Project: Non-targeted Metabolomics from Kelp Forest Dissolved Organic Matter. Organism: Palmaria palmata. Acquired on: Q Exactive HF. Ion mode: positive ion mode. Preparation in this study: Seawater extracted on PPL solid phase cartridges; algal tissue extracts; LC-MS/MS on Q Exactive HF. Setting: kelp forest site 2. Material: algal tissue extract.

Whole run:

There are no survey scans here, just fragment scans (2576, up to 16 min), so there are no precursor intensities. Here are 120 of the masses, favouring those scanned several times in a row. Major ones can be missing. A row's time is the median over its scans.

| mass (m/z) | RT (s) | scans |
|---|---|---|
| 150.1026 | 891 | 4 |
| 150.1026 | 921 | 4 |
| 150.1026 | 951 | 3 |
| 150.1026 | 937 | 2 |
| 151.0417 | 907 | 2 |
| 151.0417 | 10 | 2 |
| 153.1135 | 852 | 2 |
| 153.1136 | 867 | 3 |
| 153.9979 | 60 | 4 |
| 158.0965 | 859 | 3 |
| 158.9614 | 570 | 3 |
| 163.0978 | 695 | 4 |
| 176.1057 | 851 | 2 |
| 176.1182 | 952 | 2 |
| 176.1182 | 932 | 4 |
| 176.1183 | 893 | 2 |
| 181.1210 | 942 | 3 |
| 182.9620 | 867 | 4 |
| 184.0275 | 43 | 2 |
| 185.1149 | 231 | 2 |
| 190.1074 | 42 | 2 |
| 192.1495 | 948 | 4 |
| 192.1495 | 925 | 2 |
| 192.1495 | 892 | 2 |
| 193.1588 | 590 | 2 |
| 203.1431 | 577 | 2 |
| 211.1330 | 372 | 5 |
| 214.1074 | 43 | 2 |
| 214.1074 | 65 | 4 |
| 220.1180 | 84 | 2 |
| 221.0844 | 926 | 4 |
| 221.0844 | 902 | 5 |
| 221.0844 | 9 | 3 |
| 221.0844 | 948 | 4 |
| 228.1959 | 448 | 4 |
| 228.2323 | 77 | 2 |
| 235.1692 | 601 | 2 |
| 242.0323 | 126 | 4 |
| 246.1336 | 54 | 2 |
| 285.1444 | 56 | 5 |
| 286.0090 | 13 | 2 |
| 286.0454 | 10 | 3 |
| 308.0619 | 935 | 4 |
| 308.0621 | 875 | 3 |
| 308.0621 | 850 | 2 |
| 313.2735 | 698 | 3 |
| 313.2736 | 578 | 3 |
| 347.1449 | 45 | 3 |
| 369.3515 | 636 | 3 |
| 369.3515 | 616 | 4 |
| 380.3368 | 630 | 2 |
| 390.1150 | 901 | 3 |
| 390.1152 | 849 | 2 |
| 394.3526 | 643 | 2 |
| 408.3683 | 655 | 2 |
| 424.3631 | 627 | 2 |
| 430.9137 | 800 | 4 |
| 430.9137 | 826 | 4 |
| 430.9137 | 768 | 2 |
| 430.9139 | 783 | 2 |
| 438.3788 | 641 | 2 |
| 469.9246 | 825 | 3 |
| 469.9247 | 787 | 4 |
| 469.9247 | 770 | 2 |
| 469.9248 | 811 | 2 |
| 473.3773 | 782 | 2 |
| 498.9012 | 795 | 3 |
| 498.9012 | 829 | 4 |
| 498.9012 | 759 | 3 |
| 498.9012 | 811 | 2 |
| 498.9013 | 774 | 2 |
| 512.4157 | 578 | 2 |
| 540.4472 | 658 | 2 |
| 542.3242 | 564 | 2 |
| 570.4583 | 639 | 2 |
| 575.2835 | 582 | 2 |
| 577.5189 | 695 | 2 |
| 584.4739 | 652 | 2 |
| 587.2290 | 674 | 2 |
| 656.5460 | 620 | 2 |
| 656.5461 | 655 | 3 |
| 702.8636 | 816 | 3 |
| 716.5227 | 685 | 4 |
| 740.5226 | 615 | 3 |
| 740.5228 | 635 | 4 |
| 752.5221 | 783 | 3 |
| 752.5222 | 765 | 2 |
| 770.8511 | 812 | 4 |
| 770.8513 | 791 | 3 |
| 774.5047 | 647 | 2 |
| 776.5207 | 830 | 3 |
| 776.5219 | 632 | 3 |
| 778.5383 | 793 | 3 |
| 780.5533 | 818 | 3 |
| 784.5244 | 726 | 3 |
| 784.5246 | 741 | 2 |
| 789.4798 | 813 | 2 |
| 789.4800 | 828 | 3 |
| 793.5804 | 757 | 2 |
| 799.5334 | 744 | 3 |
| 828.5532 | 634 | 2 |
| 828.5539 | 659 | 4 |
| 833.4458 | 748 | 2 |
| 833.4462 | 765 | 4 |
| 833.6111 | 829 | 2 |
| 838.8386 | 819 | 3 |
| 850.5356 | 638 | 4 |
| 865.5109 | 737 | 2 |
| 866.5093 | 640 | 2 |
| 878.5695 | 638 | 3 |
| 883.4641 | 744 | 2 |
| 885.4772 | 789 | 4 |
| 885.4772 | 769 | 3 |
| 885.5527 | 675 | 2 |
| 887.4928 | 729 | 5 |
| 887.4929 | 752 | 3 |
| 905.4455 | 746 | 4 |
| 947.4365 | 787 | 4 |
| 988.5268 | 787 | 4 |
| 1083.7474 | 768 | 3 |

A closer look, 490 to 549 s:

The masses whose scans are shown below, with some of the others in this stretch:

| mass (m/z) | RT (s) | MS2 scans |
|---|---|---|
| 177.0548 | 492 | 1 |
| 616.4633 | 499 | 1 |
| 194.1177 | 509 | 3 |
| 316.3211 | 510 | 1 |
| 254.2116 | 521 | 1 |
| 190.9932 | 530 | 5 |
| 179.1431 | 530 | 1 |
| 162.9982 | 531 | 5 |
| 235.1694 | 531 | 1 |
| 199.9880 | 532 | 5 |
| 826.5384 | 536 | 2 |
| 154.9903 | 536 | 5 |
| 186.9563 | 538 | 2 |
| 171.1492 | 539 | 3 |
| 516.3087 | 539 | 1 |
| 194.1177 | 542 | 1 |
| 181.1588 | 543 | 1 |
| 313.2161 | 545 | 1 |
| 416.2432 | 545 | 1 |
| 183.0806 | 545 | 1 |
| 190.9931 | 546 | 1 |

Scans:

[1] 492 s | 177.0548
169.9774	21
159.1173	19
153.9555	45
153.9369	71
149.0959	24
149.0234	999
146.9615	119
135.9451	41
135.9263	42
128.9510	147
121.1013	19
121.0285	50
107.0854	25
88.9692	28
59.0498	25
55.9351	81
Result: Tentatively Monoethyl phthalate, CCOC(=O)c1ccccc1C(=O)O (C10H10O4, [M+H-H2O]+). (p = 0.54).
Candidates for C10H10O4 [M+H-H2O]+, with the chance of each: Monoethyl phthalate, CCOC(=O)c1ccccc1C(=O)O (54%); something else (46%)
Fragment ions: m/z 121.0285 C7H5O2+ (C3H4O lost); m/z 149.0234 C8H5O3+ (C2H4 lost)

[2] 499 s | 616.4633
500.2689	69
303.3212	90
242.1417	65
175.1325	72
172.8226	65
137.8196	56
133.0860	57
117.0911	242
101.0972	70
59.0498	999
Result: [M+NH4]+ of C30H62O11, probably PPG (10), CC(O)COC(C)COC(C)COC(C)COC(C)COC(C)COC(C)COC(C)COC(C)COC(C)CO. (p = 0.78).
Candidates for C30H62O11 [M+NH4]+, with the chance of each: PPG (10), CC(O)COC(C)COC(C)COC(C)COC(C)COC(C)COC(C)COC(C)COC(C)COC(C)CO (78%); CC(O)COC(C)COC(C)COC(C)COC(C)COCC(C)OCC(C)OCC(C)OCC(C)OCC(C)O (6%); something else (16%)
Fragment ions: m/z 59.0498 C3H7O+; m/z 101.0972 C6H13O+; m/z 117.0911 C6H13O2+; m/z 133.0860 C6H13O3+; m/z 175.1325 C9H19O3+

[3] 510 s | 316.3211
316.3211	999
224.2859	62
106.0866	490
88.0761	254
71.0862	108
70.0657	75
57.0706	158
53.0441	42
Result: Composition C19H42NO2+; not identified further. (p = 1.00).
Fragment ions: m/z 57.0706 C4H9+; m/z 71.0862 C5H11+; m/z 316.3211 precursor

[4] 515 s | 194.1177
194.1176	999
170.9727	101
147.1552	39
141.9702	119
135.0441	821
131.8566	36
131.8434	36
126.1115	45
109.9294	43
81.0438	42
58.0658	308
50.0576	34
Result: Composition C11H16NO2+; not identified further. This ion alone may not settle the call. (p = 0.91).
Fragment ions: m/z 58.0658 C3H8N+ (C8H8O2 lost); m/z 135.0441 C8H7O2+ (C3H9N lost); m/z 194.1176 precursor

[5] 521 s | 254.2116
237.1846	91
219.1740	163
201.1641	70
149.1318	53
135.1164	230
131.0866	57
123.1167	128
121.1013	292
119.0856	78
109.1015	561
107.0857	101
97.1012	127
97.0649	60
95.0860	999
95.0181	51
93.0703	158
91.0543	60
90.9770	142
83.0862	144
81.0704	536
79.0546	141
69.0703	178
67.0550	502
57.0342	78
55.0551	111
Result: Composition C15H28NO2+; not identified further. (p = 1.00).
Fragment ions: m/z 55.0551 C4H7+ (C11H21NO2 lost); m/z 57.0342 C3H5O+ (C12H23NO lost); m/z 67.0550 C5H7+ (C10H21NO2 lost); m/z 69.0703 C5H9+ (C10H19NO2 lost); m/z 79.0546 C6H7+ (C9H21NO2 lost); m/z 81.0704 C6H9+ (C9H19NO2 lost); m/z 83.0862 C6H11+ (C9H17NO2 lost); m/z 91.0543 C7H7+; m/z 93.0703 C7H9+ (C8H19NO2 lost); m/z 95.0860 C7H11+ (C8H17NO2 lost); m/z 97.0649 C6H9O+ (C9H19NO lost); m/z 97.1012 C7H13+ (C8H15NO2 lost); m/z 107.0857 C8H11+ (C7H17NO2 lost); m/z 109.1015 C8H13+ (C7H15NO2 lost); m/z 119.0856 C9H11+; m/z 121.1013 C9H13+ (C6H15NO2 lost); m/z 123.1167 C9H15+ (C6H13NO2 lost); m/z 131.0866 C10H11+; m/z 135.1164 C10H15+ (C5H13NO2 lost); m/z 201.1641 C15H21+ (2 H2O + NH3 lost); m/z 219.1740 C15H23O+ (H2O + NH3 lost); m/z 237.1846 C15H25O2+ (NH3 lost)

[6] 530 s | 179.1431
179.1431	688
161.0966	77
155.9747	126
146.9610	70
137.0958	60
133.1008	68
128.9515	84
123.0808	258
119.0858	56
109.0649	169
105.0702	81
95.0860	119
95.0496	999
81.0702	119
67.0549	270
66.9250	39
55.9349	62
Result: Composition C12H19O+; not identified further. (p = 1.00).
Candidates for C12H18O [M+H]+, with the chance of each: CCCCCCCC1=CC=CC1=O (in silico) (7%); 3a,7,7-trimethyl-4,5,6,7a-tetrahydroinden-1-one, CC1(C)CCCC2(C)C=CC(=O)C12 (3%); something else (90%)
Fragment ions: m/z 67.0549 C5H7+ (C7H12O lost); m/z 81.0702 C6H9+ (C6H10O lost); m/z 95.0496 C6H7O+ (C6H12 lost); m/z 95.0860 C7H11+ (C5H8O lost); m/z 105.0702 C8H9+ (C4H10O lost); m/z 109.0649 C7H9O+ (C5H10 lost); m/z 119.0858 C9H11+ (C3H8O lost); m/z 123.0808 C8H11O+ (C4H8 lost); m/z 133.1008 C10H13+ (C2H6O lost); m/z 137.0958 C9H13O+ (C3H6 lost); m/z 179.1431 precursor

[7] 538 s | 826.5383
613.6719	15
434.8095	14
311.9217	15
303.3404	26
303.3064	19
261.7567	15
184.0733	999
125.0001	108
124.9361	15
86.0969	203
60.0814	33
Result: Level 3: PC 40:10 | C48H76NO8P | [M+H]+.
Fragment ions: m/z 86.0969 C5H12N+; m/z 125.0001 C2H6O4P+; m/z 184.0733 C5H15NO4P+

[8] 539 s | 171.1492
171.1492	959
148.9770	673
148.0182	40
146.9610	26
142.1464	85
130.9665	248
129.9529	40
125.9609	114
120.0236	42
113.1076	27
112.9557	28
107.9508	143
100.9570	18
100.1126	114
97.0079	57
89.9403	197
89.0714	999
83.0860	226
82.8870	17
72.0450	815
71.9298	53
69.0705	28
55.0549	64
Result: Tentatively 3-Cyclohexyl-1,1-dimethylurea, CN(C)C(=O)NC1CCCCC1 (C9H18N2O, [M+H]+). (p = 0.59).
Candidates for C9H18N2O [M+H]+, with the chance of each: 3-Cyclohexyl-1,1-dimethylurea, CN(C)C(=O)NC1CCCCC1 (59%); something else (41%)
Fragment ions: m/z 55.0549 C4H7+ (C5H12N2O lost); m/z 72.0450 C3H6NO+ (C6H13N lost); m/z 83.0860 C6H11+ (C3H8N2O lost); m/z 89.0714 C3H9N2O+ (C6H10 lost); m/z 100.1126 C6H14N+ (C3H5NO lost); m/z 171.1492 precursor

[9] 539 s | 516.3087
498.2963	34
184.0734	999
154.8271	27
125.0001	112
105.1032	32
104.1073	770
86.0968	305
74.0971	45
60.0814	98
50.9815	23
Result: Fragments are those of a lysophosphatidylcholine. Mass fits LPC 18:4, C26H46NO7P, as [M+H]+.
Fragment ions: m/z 60.0814 C3H10N+; m/z 74.0971 C4H12N+; m/z 86.0968 C5H12N+; m/z 104.1073 C5H14NO+; m/z 125.0001 C2H6O4P+; m/z 184.0734 C5H15NO4P+

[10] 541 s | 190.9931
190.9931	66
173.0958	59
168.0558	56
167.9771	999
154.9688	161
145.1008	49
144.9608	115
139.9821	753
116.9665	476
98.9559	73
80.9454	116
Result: Likely inorganic or metal-containing ion. (p = 0.80)

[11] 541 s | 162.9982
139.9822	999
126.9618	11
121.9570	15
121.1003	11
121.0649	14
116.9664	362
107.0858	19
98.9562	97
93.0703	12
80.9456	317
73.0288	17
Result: Likely inorganic or metal-containing ion. (p = 0.80)

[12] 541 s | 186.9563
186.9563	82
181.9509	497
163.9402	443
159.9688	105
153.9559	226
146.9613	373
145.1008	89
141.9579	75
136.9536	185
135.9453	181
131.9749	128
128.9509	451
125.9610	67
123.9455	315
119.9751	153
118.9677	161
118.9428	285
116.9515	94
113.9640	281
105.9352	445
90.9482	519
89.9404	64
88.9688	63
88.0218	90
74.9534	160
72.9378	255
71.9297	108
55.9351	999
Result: Likely inorganic or metal-containing ion. (p = 0.80)

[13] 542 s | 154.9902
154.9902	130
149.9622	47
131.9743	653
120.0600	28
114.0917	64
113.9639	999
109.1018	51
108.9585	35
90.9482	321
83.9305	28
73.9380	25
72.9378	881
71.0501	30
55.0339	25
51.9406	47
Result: Likely inorganic or metal-containing ion. (p = 0.80)

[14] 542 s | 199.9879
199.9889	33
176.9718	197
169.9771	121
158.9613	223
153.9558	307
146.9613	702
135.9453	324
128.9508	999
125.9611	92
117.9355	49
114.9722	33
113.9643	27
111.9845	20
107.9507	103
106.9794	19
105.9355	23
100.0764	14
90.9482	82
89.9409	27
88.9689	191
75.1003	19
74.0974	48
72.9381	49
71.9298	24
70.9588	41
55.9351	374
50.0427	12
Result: Likely inorganic or metal-containing ion. (p = 0.80)

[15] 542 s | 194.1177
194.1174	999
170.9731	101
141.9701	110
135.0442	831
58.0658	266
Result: Tentatively (4-carboxyphenyl)methyl-trimethylazanium, C[N+](C)(C)Cc1ccc(C(=O)O)cc1 (C11H16NO2, [M]+). (p = 0.56).
Candidates for C11H16NO2 [M]+, with the chance of each: (4-carboxyphenyl)methyl-trimethylazanium, C[N+](C)(C)Cc1ccc(C(=O)O)cc1 (56%); (3-carboxyphenyl)methyl-trimethylazanium, C[N+](C)(C)Cc1cccc(C(=O)O)c1 (6%); something else (38%)
Fragment ions: m/z 58.0658 C3H8N+ (C8H8O2 lost); m/z 135.0442 C8H7O2+ (C3H9N lost); m/z 194.1174 precursor

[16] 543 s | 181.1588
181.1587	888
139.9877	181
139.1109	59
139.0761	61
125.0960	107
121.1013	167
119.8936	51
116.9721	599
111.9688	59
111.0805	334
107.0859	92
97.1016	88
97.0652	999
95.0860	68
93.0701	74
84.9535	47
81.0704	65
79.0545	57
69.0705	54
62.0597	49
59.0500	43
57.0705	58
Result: Composition C12H21O+; not identified further. (p = 1.00). Class: Organooxygen compounds.
Fragment ions: m/z 57.0705 C4H9+ (C8H12O lost); m/z 59.0500 C3H7O+ (C9H14 lost); m/z 69.0705 C5H9+ (C7H12O lost); m/z 79.0545 C6H7+ (C6H14O lost); m/z 81.0704 C6H9+ (C6H12O lost); m/z 93.0701 C7H9+ (C5H12O lost); m/z 95.0860 C7H11+ (C5H10O lost); m/z 97.0652 C6H9O+ (C6H12 lost); m/z 97.1016 C7H13+ (C5H8O lost); m/z 107.0859 C8H11+ (C4H10O lost); m/z 111.0805 C7H11O+ (C5H10 lost); m/z 121.1013 C9H13+ (C3H8O lost); m/z 125.0960 C8H13O+ (C4H8 lost); m/z 181.1587 precursor

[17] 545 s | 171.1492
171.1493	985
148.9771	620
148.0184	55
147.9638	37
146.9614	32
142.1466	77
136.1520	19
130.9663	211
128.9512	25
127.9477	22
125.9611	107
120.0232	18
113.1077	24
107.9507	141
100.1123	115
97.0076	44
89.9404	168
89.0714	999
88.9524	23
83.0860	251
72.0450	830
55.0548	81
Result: [M+H]+ of C9H18N2O; a weak lead is 3-Cyclohexyl-1,1-dimethylurea, CN(C)C(=O)NC1CCCCC1 or something close to it. (p = 0.56).
Candidates for C9H18N2O [M+H]+, with the chance of each: 3-Cyclohexyl-1,1-dimethylurea, CN(C)C(=O)NC1CCCCC1 (48%); something else (52%)
Fragment ions: m/z 55.0548 C4H7+ (C5H12N2O lost); m/z 72.0450 C3H6NO+ (C6H13N lost); m/z 83.0860 C6H11+ (C3H8N2O lost); m/z 89.0714 C3H9N2O+ (C6H10 lost); m/z 100.1123 C6H14N+ (C3H5NO lost); m/z 171.1493 precursor

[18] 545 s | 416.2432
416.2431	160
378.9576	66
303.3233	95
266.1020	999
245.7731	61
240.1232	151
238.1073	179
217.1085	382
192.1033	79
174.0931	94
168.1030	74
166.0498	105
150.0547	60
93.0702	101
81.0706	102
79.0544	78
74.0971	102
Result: Ion formula probably C24H34NO5+. (p = 0.65).
Fragment ions: m/z 74.0971 C4H12N+; m/z 79.0544 C6H7+; m/z 81.0706 C6H9+; m/z 93.0702 C7H9+; m/z 150.0547 C8H8NO2+; m/z 166.0498 C8H8NO3+; m/z 168.1030 C9H14NO2+; m/z 192.1033 C11H14NO2+; m/z 217.1085 C10H17O5+ (C14H17N lost); m/z 238.1073 C12H16NO4+ (C12H18O lost); m/z 240.1232 C12H18NO4+ (C12H16O lost); m/z 416.2431 precursor

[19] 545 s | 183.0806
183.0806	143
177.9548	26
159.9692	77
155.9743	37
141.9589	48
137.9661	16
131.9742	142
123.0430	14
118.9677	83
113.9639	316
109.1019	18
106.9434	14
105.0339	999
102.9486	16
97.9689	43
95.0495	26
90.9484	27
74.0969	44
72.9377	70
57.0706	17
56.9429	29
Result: C13H10O, seen as [M+H]+; assigned to Benzophenone, O=C(c1ccccc1)c1ccccc1. (p = 0.94).
Candidates for C13H10O [M+H]+, with the chance of each: Benzophenone, O=C(c1ccccc1)c1ccccc1 (94%); something else (6%)
Fragment ions: m/z 105.0339 C7H5O+ benzoyl; m/z 183.0806 precursor

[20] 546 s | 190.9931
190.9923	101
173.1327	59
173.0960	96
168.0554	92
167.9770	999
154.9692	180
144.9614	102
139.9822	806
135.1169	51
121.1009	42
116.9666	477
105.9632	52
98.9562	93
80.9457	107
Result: Likely inorganic or metal-containing ion. (p = 0.80)

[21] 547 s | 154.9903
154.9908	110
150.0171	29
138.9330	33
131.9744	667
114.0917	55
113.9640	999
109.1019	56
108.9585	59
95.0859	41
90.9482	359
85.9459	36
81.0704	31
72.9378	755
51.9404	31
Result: Likely inorganic or metal-containing ion. (p = 0.80)

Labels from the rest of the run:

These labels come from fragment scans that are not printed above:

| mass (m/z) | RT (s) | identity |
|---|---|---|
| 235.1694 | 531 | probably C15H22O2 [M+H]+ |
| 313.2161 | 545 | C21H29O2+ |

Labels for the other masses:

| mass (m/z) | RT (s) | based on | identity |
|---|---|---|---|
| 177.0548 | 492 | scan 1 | tentatively Monoethyl phthalate, C10H10O4 [M+H-H2O]+, usually a lab contaminant |
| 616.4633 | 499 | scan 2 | likely PPG (10), C30H62O11 [M+NH4]+, usually a lab contaminant |
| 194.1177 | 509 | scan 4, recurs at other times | probably C11H16NO2+ (perhaps background, or a peak's tail) |
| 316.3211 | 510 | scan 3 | C19H42NO2+ |
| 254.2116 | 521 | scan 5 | C15H28NO2+ |
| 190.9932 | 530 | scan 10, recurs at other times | probably an inorganic or metal-containing ion (perhaps background, or a peak's tail) |
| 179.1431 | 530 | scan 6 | C12H19O+ |
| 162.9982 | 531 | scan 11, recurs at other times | probably an inorganic or metal-containing ion (perhaps background, or a peak's tail) |
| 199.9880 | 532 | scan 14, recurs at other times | probably an inorganic or metal-containing ion (perhaps background, or a peak's tail) |
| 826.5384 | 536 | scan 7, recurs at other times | PC 40:10, C48H76NO8P [M+H]+ (perhaps background, or a peak's tail) |
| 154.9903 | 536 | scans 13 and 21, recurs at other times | probably an inorganic or metal-containing ion (perhaps background, or a peak's tail) |
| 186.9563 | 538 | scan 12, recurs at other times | probably an inorganic or metal-containing ion (perhaps background, or a peak's tail) |
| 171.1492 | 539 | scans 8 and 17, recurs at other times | tentatively 3-Cyclohexyl-1,1-dimethylurea, C9H18N2O [M+H]+ (perhaps background, or a peak's tail) |
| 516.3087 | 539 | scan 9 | LPC 18:4, C26H46NO7P [M+H]+ |
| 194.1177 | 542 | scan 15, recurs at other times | tentatively (4-carboxyphenyl)methyl-trimethylazanium, C11H16NO2 [M]+, usually a lab contaminant (perhaps background, or a peak's tail) |
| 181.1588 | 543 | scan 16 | C12H21O+ |
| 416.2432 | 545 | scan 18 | tentatively C24H34NO5+ |
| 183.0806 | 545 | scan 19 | Benzophenone, C13H10O [M+H]+, usually a lab contaminant |
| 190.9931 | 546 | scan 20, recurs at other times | probably an inorganic or metal-containing ion (perhaps background, or a peak's tail) |